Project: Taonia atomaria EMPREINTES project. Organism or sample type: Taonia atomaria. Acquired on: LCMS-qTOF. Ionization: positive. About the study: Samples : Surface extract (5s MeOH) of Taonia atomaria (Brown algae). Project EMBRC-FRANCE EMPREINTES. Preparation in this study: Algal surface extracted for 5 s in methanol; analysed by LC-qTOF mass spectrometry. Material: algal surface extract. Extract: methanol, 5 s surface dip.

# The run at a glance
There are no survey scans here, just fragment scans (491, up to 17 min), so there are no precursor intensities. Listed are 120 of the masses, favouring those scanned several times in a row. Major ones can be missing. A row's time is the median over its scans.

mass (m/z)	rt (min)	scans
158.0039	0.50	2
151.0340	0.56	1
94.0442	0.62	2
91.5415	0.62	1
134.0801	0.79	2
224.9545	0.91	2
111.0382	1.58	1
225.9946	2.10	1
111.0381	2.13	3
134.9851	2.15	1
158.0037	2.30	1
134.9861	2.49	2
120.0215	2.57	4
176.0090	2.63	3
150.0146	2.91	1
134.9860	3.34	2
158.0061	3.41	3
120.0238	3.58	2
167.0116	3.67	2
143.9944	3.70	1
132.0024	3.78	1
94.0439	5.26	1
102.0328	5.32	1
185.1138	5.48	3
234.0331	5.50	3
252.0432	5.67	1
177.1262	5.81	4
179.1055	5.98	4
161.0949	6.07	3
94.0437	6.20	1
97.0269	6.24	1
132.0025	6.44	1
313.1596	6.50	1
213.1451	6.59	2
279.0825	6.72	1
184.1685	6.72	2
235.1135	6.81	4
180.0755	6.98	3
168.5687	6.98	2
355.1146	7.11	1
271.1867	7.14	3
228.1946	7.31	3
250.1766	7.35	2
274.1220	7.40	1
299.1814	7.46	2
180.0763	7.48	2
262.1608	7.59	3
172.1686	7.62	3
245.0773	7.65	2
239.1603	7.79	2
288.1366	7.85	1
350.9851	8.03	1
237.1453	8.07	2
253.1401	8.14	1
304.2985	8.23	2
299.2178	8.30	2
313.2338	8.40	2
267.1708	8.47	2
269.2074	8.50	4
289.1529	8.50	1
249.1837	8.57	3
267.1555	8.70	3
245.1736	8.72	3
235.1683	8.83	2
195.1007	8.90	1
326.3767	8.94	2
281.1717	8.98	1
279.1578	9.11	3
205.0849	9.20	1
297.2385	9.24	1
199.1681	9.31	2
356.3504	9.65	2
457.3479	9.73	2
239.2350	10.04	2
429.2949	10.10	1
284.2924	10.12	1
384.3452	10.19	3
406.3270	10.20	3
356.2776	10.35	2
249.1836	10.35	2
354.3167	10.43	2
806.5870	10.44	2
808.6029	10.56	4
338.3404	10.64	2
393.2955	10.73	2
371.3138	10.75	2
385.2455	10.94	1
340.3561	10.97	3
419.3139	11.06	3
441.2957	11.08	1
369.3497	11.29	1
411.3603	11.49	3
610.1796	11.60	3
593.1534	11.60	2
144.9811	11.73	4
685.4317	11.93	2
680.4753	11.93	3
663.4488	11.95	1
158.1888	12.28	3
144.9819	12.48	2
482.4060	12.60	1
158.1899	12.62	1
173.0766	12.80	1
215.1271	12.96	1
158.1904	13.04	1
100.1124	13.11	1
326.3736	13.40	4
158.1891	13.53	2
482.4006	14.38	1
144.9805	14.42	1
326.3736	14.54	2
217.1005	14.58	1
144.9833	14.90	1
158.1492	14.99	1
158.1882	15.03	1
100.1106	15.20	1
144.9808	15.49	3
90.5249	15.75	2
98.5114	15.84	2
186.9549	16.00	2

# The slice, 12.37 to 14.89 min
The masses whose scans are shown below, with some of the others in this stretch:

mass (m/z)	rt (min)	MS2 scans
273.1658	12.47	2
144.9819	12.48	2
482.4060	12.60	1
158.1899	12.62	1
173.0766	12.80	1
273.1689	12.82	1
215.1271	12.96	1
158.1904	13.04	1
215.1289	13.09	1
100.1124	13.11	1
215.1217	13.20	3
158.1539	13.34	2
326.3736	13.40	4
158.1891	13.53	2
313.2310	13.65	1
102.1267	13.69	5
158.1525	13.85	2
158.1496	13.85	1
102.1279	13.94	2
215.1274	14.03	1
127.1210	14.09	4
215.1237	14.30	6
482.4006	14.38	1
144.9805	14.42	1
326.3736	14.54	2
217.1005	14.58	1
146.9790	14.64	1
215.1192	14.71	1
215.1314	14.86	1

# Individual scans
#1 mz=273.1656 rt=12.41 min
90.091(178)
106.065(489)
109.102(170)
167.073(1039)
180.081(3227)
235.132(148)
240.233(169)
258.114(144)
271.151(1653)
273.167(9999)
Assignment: Fragments with one fitting formula: 109.102 C8H13+, 90.091 C4H12NO+.

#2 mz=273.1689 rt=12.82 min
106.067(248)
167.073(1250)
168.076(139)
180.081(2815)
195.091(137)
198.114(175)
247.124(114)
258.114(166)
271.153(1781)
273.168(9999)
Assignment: Ranked ion formulas (unconfirmed): C15H21N4O+, score 0.84. If right, neutral C15H20N4O, [M+H]+. Under C15H21N4O+: assigned product ions: 195.091 C13H11N2+, 180.081 C13H10N+.

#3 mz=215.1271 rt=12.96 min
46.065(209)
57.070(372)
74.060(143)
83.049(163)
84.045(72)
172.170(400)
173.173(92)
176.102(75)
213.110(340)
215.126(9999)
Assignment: Fragments with one fitting formula: 57.070 C4H9+, 46.065 C2H8N+.

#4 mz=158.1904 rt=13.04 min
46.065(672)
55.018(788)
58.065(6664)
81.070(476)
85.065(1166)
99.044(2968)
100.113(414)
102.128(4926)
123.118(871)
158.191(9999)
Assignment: Composition C10H24N+; not identified further.
Assigned peaks: 46.065 = C2H8N+; 58.065 = C3H8N+; 100.113 = C6H14N+ (loss of C4H10); 102.128 = C6H16N+ (loss of C4H8); 158.191 = precursor

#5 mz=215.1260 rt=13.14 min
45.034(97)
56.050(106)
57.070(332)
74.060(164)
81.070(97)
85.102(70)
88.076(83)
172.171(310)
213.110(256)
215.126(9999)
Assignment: Fragments with one fitting formula: 85.102 C6H13+, 81.070 C6H9+, 57.070 C4H9+, 56.050 C3H6N+, 45.034 C2H5O+.

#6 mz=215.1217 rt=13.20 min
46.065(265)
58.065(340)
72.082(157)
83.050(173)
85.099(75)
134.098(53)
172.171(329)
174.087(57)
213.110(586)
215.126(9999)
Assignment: Fragments with one fitting formula: 83.050 C5H7O+, 72.082 C4H10N+, 58.065 C3H8N+, 46.065 C2H8N+.

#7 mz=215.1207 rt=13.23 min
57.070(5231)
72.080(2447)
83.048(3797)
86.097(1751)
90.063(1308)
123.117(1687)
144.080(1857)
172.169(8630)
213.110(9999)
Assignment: Fragments with one fitting formula: 123.117 C9H15+, 86.097 C5H12N+, 72.080 C4H10N+, 57.070 C4H9+. Often a marker: 86.097 (leucine or isoleucine immonium); isomers are possible.

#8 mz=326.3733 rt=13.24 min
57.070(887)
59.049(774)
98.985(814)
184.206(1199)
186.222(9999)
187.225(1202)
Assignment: Didecyl-dimethylammonium, CCCCCCCCCC[N+](C)(C)CCCCCCCCCC or a close isomer (C22H48N, [M]+).
Ranked candidates for C22H48N [M]+: Didecyl-dimethylammonium, CCCCCCCCCC[N+](C)(C)CCCCCCCCCC: 0.48; other: 0.52
Assigned peaks: 57.070 = C4H9+; 184.206 = C12H26N+; 186.222 = C12H28N+

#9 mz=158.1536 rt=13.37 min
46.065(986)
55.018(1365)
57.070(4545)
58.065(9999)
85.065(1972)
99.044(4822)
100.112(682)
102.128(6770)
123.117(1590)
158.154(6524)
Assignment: Tentative composition C9H20NO+. This scan alone may not settle the call.
Ranked candidates for C9H19NO [M+H]+: 2,2,6,6-Tetramethyl-4-piperidinol, CC1(C)CC(O)CC(C)(C)N1: 0.39; other: 0.61
Assigned peaks: 46.065 = C2H8N+; 55.018 = C3H3O+; 57.070 = C4H9+; 58.065 = C3H8N+; 85.065 = C5H9O+ (loss of C4H11N); 100.112 = C6H14N+ (loss of C3H6O); 102.128 = C6H16N+ (loss of C3H4O); 123.117 = C9H15+ (loss of H2O + NH3); 158.154 = precursor

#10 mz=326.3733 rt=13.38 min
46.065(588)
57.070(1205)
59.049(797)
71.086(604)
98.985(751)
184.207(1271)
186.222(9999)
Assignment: Fragments with one fitting formula: 71.086 C5H11+, 59.049 C3H7O+, 57.070 C4H9+, 46.065 C2H8N+.

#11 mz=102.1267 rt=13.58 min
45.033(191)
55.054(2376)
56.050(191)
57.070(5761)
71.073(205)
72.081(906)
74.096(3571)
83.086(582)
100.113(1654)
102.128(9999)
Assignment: Composition C6H16N+; not identified further. May be an in-source fragment.
Assigned peaks: 55.054 = C4H7+; 57.070 = C4H9+ (loss of C2H7N); 72.081 = C4H10N+ (loss of C2H6); 74.096 = C4H12N+ (loss of C2H4); 102.128 = precursor

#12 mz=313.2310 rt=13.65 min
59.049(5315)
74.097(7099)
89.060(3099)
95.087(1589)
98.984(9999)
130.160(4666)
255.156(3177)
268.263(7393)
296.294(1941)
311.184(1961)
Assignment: Fragments with one fitting formula: 130.160 C8H20N+, 95.087 C7H11+, 89.060 C4H9O2+, 74.097 C4H12N+, 59.049 C3H7O+. Often a marker: 89.060 (polyethylene glycol unit); isomers are possible.

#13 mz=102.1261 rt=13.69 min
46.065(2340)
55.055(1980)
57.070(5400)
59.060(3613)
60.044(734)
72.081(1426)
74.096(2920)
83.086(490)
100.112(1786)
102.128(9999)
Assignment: Likely formula C6H15N ([M+H]+, ion C6H16N+).
Ranked candidates for C6H15N [M+H]+: Triethylamine, CCN(CC)CC: 0.30; N,N-dimethylbutylamine, CCCCN(C)C: 0.19; other: 0.51
Assigned peaks: 46.065 = C2H8N+ (loss of C4H8); 55.055 = C4H7+; 57.070 = C4H9+ (loss of C2H7N); 72.081 = C4H10N+ (loss of C2H6); 74.096 = C4H12N+ (loss of C2H4); 102.128 = precursor

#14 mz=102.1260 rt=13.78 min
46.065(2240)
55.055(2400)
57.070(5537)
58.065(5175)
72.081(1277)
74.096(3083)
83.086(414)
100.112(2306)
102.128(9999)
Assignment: Likely formula C6H15N ([M+H]+, ion C6H16N+). Likely class: Organonitrogen compounds.
Ranked candidates for C6H15N [M+H]+: Triethylamine, CCN(CC)CC: 0.27; N,N-dimethylbutylamine, CCCCN(C)C: 0.06; hexylamine, CCCCCCN: 0.04; other: 0.63
Assigned peaks: 46.065 = C2H8N+ (loss of C4H8); 55.055 = C4H7+; 57.070 = C4H9+ (loss of C2H7N); 58.065 = C3H8N+ (loss of C3H8); 72.081 = C4H10N+ (loss of C2H6); 74.096 = C4H12N+ (loss of C2H4); 102.128 = precursor

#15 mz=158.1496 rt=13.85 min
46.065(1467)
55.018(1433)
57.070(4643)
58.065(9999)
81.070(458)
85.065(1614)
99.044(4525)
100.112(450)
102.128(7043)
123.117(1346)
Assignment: Unknown.

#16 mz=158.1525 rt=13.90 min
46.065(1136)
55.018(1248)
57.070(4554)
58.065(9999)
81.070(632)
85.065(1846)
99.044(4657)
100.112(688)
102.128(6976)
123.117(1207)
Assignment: [M+H]+ of C9H19NO; best candidate, uncertain: 2,2,6,6-Tetramethyl-4-piperidinol, CC1(C)CC(O)CC(C)(C)N1.
Ranked candidates for C9H19NO [M+H]+: 2,2,6,6-Tetramethyl-4-piperidinol, CC1(C)CC(O)CC(C)(C)N1: 0.53; other: 0.47
Assigned peaks: 46.065 = C2H8N+; 55.018 = C3H3O+; 57.070 = C4H9+; 58.065 = C3H8N+; 81.070 = C6H9+; 85.065 = C5H9O+ (loss of C4H11N); 100.112 = C6H14N+ (loss of C3H6O); 102.128 = C6H16N+ (loss of C3H4O); 123.117 = C9H15+ (loss of H2O + NH3)

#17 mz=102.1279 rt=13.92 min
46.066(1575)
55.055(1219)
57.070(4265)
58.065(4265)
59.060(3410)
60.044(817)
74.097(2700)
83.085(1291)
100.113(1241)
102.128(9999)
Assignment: Composition C6H16N+; not identified further. May be an in-source fragment.
Assigned peaks: 46.066 = C2H8N+ (loss of C4H8); 55.055 = C4H7+; 57.070 = C4H9+ (loss of C2H7N); 58.065 = C3H8N+ (loss of C3H8); 74.097 = C4H12N+ (loss of C2H4); 102.128 = precursor

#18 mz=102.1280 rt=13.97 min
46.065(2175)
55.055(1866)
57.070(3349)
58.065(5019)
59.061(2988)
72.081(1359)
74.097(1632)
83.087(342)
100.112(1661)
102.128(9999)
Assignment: Likely formula C6H15N ([M+H]+, ion C6H16N+).
Ranked candidates for C6H15N [M+H]+: N,N-dimethylbutylamine, CCCCN(C)C: 0.39; Triethylamine, CCN(CC)CC: 0.24; other: 0.37
Assigned peaks: 46.065 = C2H8N+ (loss of C4H8); 55.055 = C4H7+; 57.070 = C4H9+ (loss of C2H7N); 58.065 = C3H8N+ (loss of C3H8); 72.081 = C4H10N+ (loss of C2H6); 74.097 = C4H12N+ (loss of C2H4); 102.128 = precursor

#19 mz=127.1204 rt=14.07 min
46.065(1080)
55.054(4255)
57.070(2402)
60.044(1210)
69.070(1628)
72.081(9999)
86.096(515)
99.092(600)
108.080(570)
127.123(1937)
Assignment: Fragments with one fitting formula: 46.065 C2H8N+.

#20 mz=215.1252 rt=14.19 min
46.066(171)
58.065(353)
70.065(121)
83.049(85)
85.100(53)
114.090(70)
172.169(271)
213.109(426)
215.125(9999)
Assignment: Fragments with one fitting formula: 85.100 C6H13+, 70.065 C4H8N+, 58.065 C3H8N+, 46.066 C2H8N+. Often a marker: 70.065 (proline immonium); isomers are possible.

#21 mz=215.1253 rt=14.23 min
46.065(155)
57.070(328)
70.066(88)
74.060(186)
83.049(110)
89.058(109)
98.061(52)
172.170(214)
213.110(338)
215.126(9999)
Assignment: Fragments with one fitting formula: 70.066 C4H8N+, 57.070 C4H9+, 46.065 C2H8N+. Often a marker: 70.066 (proline immonium); isomers are possible.

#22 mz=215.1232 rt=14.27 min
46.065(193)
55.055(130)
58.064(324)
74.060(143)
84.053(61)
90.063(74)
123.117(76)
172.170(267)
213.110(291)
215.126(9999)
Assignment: Fragments with one fitting formula: 55.055 C4H7+, 46.065 C2H8N+.

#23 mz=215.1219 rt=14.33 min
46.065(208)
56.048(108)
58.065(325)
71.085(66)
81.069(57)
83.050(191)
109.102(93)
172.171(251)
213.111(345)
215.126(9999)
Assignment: Fragments with one fitting formula: 109.102 C8H13+, 81.069 C6H9+, 71.085 C5H11+, 58.065 C3H8N+, 56.048 C3H6N+, 46.065 C2H8N+.

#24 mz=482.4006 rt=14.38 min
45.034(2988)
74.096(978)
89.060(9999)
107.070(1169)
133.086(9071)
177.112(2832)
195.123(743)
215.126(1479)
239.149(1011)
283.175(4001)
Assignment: Likely formula C25H52O7 ([M+NH4]+, ion C25H56NO7+).
Ranked candidates for C25H52O7 [M+NH4]+: CCCCCCCCCCCCCOCCOCCOCCOCCOCCOCCO: 0.13; CCCCCCCCCCCC(C)OCCOCCOCCOCCOCCOCCO (in silico): 0.07; other: 0.80
Assigned peaks: 45.034 = C2H5O+; 107.070 = C4H11O3+; 195.123 = C8H19O5+; 239.149 = C10H23O6+; 283.175 = C12H27O7+

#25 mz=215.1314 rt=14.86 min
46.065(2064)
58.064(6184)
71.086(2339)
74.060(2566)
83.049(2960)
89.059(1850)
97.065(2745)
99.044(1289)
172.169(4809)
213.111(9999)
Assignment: Fragments with one fitting formula: 71.086 C5H11+, 58.064 C3H8N+, 46.065 C2H8N+.

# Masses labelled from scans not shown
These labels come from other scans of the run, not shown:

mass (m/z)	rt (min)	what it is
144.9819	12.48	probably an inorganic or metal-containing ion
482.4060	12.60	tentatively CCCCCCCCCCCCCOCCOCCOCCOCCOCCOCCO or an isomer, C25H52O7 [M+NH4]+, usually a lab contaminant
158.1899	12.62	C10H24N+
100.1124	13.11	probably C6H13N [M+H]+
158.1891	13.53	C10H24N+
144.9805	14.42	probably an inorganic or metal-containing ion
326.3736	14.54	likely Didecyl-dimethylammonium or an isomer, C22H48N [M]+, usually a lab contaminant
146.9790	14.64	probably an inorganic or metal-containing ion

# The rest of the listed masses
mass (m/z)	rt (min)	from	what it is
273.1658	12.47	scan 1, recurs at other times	unknown (perhaps background, or a peak's tail)
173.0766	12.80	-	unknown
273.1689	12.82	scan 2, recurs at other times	unknown (perhaps background, or a peak's tail)
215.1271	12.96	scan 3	unknown
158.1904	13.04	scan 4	C10H24N+
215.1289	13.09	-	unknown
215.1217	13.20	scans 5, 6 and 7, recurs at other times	unknown (perhaps background, or a peak's tail)
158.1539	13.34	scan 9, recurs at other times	tentatively C9H20NO+ (perhaps background, or a peak's tail)
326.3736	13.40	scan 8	Didecyl-dimethylammonium or an isomer, C22H48N [M]+, usually a lab contaminant
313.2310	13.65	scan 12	unknown
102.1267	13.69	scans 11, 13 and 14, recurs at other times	probably C6H15N [M+H]+ (perhaps background, or a peak's tail)
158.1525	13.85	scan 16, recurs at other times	tentatively 2,2,6,6-Tetramethyl-4-piperidinol, C9H19NO [M+H]+, usually a lab contaminant (perhaps background, or a peak's tail)
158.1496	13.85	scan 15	unknown
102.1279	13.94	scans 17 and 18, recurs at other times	probably C6H15N [M+H]+ (perhaps background, or a peak's tail)
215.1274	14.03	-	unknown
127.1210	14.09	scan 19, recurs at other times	unknown (perhaps background, or a peak's tail)
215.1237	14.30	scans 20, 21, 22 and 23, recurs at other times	unknown (perhaps background, or a peak's tail)
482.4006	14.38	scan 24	probably C25H52O7 [M+NH4]+
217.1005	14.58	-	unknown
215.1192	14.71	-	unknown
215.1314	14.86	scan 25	unknown